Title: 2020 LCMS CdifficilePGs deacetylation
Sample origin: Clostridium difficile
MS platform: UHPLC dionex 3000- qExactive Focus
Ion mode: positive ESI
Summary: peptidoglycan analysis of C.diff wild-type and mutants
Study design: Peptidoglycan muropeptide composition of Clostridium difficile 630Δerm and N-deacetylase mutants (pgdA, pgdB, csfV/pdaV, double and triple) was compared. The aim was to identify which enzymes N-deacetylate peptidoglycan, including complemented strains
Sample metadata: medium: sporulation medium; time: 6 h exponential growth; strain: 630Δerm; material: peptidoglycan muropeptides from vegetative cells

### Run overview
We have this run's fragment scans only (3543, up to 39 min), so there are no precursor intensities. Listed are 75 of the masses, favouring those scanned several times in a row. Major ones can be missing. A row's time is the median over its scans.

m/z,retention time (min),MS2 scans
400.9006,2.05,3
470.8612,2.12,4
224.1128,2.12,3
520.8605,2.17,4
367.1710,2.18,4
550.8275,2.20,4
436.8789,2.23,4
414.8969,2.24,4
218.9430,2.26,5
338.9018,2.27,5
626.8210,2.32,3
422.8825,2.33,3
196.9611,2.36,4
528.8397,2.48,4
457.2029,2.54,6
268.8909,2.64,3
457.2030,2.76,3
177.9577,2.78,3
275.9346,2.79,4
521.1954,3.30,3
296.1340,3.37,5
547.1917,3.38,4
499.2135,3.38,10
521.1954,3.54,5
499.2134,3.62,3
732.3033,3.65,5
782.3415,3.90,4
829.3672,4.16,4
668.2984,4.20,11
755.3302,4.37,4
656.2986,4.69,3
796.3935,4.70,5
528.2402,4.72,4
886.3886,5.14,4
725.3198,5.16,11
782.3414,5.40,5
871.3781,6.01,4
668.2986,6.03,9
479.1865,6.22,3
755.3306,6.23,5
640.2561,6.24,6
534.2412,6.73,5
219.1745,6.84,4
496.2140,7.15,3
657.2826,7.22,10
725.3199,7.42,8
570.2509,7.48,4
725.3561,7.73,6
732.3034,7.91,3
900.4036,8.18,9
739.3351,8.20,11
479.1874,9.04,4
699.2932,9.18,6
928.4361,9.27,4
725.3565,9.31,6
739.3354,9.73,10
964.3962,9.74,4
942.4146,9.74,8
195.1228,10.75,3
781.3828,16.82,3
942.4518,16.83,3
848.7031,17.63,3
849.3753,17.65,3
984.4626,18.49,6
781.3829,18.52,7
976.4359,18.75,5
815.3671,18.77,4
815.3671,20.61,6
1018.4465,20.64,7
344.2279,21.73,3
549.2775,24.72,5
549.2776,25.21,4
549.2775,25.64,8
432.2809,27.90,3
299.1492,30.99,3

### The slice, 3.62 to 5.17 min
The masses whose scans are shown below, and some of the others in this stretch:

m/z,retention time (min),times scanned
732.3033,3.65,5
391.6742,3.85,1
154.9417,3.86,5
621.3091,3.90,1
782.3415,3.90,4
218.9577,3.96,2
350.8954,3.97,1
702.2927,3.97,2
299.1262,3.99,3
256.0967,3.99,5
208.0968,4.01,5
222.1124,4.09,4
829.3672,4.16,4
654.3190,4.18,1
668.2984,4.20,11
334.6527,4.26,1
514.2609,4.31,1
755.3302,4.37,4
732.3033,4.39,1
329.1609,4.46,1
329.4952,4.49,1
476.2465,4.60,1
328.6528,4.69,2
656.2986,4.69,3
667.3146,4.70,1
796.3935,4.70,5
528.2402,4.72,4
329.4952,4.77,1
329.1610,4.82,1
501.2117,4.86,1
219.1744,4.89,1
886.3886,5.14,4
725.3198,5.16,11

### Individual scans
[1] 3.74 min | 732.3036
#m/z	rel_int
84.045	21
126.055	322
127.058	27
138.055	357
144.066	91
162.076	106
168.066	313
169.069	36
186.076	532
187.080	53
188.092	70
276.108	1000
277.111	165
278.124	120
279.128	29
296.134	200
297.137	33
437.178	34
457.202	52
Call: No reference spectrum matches. No formula scored well. Small ions: 144.066 C6H10NO3+, 138.055 C7H8NO2+, 126.055 C6H8NO2+.

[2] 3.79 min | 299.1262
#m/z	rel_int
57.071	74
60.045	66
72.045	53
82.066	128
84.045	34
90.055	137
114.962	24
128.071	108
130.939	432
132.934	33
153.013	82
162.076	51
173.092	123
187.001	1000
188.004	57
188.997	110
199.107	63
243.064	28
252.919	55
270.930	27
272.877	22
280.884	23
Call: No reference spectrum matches. No formula scored well. Small ions: 128.071 C6H10NO2+, 90.055 C3H8NO2+, 82.066 C5H8N+, 72.045 C3H6NO+, 60.045 C2H6NO+, 57.071 C4H9+.

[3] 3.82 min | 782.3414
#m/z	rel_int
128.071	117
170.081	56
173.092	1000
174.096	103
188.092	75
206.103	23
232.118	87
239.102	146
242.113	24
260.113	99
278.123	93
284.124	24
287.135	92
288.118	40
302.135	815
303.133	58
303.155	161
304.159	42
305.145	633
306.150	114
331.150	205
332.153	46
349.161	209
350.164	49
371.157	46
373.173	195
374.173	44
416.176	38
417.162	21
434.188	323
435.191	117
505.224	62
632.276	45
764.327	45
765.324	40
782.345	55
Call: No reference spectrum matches. No formula scored well. Small ions: 173.092 C7H13N2O3+, 170.081 C8H12NO3+, 128.071 C6H10NO2+.

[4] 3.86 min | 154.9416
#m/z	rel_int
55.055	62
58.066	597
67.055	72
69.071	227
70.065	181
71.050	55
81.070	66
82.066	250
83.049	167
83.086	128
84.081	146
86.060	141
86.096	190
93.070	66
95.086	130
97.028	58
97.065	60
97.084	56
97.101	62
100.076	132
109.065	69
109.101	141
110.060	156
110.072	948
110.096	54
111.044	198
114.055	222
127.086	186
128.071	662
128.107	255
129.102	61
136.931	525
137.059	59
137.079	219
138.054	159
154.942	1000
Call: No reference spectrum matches. No formula scored well. Mass differences fit H2O to 136.931.

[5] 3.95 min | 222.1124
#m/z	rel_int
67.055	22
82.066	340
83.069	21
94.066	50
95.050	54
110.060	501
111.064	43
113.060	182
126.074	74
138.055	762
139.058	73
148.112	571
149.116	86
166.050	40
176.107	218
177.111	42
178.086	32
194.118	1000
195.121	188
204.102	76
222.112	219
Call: Ion C12H16NO3+, likely [M+H]+ of C12H15NO3; structure open. Estimated probability 0.82.
Peaks:
m/z 222.112 C12H16NO3+ precursor
m/z 204.102 C12H14NO2+
m/z 194.118 C11H16NO2+
m/z 176.107 C11H14NO+
m/z 166.050 C8H8NO3+
m/z 148.112 C10H14N+
m/z 138.055 C7H8NO2+
m/z 113.060 C6H9O2+
m/z 110.060 C6H8NO+
m/z 95.050 C6H7O+
m/z 94.066 C6H8N+
m/z 82.066 C5H8N+

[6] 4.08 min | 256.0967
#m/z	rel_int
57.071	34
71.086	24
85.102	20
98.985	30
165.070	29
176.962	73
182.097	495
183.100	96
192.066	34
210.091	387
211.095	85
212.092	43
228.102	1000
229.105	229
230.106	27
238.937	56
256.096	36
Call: Tentative composition C15H14NO3+. Estimated probability 0.77.
Peaks:
m/z 256.096 C15H14NO3+ precursor
m/z 228.102 C14H14NO2+
m/z 210.091 C14H12NO+
m/z 182.097 C13H12N+

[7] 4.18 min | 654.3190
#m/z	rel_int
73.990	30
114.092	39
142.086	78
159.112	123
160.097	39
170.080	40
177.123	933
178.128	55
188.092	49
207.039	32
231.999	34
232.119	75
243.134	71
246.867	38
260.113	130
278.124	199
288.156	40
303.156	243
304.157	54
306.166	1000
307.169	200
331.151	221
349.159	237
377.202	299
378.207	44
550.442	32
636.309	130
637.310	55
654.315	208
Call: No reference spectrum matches. No formula scored well.

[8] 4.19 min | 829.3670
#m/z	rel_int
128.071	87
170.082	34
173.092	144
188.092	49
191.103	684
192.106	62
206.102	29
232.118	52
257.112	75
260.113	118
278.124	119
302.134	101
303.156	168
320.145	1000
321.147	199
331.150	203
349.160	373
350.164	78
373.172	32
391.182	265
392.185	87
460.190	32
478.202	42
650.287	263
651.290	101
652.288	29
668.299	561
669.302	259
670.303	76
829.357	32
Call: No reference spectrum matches. No formula scored well. Small ions: 173.092 C7H13N2O3+, 128.071 C6H10NO2+.

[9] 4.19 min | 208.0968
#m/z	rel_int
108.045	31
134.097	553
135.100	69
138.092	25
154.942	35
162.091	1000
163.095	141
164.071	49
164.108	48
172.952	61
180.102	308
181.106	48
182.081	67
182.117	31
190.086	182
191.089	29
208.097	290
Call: Ion C11H14NO3+, likely [M+H]+ of C11H13NO3; structure open. Estimated probability 0.77.
Peaks:
m/z 208.097 C11H14NO3+ precursor
m/z 190.086 C11H12NO2+
m/z 182.081 C9H12NO3+
m/z 180.102 C10H14NO2+
m/z 164.108 C10H14NO+
m/z 164.071 C9H10NO2+
m/z 162.091 C10H12NO+
m/z 134.097 C9H12N+

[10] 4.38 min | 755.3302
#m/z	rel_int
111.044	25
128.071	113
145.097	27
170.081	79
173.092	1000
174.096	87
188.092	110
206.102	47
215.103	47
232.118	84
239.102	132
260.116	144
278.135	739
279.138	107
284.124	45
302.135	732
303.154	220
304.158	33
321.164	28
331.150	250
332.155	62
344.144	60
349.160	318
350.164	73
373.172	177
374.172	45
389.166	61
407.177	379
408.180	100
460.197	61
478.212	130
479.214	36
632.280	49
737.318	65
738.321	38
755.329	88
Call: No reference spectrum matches. Formula candidates: C36H47N6O12+, score 0.18. Small ions: 173.092 C7H13N2O3+, 128.071 C6H10NO2+.

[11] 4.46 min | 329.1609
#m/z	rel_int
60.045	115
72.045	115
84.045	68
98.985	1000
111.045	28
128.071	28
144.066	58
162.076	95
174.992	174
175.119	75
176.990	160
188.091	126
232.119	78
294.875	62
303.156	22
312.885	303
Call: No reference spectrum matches. No formula scored well. Small ions: 144.066 C6H10NO3+, 84.045 C4H6NO+, 72.045 C3H6NO+, 60.045 C2H6NO+.

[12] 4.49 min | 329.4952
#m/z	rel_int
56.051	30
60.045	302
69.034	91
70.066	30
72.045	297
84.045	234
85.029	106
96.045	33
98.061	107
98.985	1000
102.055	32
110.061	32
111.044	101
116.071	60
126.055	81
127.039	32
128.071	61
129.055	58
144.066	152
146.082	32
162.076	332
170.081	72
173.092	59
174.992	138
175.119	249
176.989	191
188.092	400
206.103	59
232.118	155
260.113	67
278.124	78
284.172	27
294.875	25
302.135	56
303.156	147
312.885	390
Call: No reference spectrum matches. No formula scored well. Small ions: 129.055 C6H9O3+, 128.071 C6H10NO2+, 126.055 C6H8NO2+, 116.071 C5H10NO2+, 98.061 C5H8NO+, 85.029 C4H5O2+, 84.045 C4H6NO+, 72.045 C3H6NO+, 69.034 C4H5O+. Often a marker: 84.045 (glutamate or glutamine fragment); isomers are possible.

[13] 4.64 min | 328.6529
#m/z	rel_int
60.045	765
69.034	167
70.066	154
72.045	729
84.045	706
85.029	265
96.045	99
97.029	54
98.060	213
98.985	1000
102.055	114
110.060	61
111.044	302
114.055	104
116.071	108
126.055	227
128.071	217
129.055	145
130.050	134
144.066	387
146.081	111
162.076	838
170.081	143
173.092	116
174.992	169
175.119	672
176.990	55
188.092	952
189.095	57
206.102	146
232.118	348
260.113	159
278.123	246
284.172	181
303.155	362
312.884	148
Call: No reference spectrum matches. No formula scored well. Small ions: 128.071 C6H10NO2+, 126.055 C6H8NO2+, 116.071 C5H10NO2+, 114.055 C5H8NO2+, 111.044 C6H7O2+, 110.060 C6H8NO+, 102.055 C4H8NO2+, 98.060 C5H8NO+, 97.029 C5H5O2+, 96.045 C5H6NO+, 85.029 C4H5O2+, 84.045 C4H6NO+, 72.045 C3H6NO+, 70.066 C4H8N+, 69.034 C4H5O+. Often a marker: 84.045 (glutamate or glutamine fragment), 70.066 (proline immonium); isomers are possible.

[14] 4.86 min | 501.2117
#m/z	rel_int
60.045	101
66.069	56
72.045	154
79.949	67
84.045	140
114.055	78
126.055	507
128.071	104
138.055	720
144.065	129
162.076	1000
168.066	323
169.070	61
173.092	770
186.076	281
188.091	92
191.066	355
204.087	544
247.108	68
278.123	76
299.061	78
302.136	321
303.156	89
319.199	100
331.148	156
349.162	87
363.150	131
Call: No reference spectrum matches. Formula candidates: C22H33N2O11+, score 0.61. Assuming C22H33N2O11+: peaks explained: 349.162 C14H25N2O8+, 303.156 C13H23N2O6+, 299.061 C9H15O11+, 278.123 C11H20NO7+, 247.108 C13H15N2O3+, 204.087 C8H14NO5+, 191.066 C6H11N2O5+, 188.091 C8H14NO4+, 186.076 C8H12NO4+, 173.092 C7H13N2O3+, 168.066 C8H10NO3+, 162.076 C6H12NO4+, 144.065 C6H10NO3+, 138.055 C7H8NO2+, 128.071 C6H10NO2+, 126.055 C6H8NO2+, 114.055 C5H8NO2+, 84.045 C4H6NO+, 72.045 C3H6NO+, 60.045 C2H6NO+.

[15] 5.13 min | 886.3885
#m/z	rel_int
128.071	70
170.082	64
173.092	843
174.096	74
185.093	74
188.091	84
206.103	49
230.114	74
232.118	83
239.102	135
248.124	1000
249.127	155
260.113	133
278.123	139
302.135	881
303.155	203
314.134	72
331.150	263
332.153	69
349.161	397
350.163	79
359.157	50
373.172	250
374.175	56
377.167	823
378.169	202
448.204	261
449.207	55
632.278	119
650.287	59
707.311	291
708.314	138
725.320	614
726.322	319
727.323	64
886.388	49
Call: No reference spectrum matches. No formula scored well. Small ions: 173.092 C7H13N2O3+, 170.082 C8H12NO3+, 128.071 C6H10NO2+.

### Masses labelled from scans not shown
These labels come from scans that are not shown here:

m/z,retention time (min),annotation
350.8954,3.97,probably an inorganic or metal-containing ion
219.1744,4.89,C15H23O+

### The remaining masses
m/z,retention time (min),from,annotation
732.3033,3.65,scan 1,unknown
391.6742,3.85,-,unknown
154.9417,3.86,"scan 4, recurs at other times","unknown (perhaps background, or a peak's tail)"
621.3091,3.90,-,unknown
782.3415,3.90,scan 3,unknown
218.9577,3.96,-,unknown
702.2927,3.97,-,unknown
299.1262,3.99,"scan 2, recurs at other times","unknown (perhaps background, or a peak's tail)"
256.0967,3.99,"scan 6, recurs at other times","tentatively C15H14NO3+ (perhaps background, or a peak's tail)"
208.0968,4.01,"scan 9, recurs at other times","probably C11H13NO3 [M+H]+ (perhaps background, or a peak's tail)"
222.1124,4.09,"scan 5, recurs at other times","probably C12H15NO3 [M+H]+ (perhaps background, or a peak's tail)"
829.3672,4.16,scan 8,unknown
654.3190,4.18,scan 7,unknown
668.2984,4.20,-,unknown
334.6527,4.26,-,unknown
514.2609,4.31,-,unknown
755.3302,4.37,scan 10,unknown
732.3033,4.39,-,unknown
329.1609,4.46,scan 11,unknown
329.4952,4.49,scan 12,unknown
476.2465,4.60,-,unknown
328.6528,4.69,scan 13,unknown
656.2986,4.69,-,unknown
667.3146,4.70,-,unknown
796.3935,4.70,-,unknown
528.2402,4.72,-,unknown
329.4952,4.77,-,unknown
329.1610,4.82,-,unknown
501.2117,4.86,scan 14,unknown
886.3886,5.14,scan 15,unknown
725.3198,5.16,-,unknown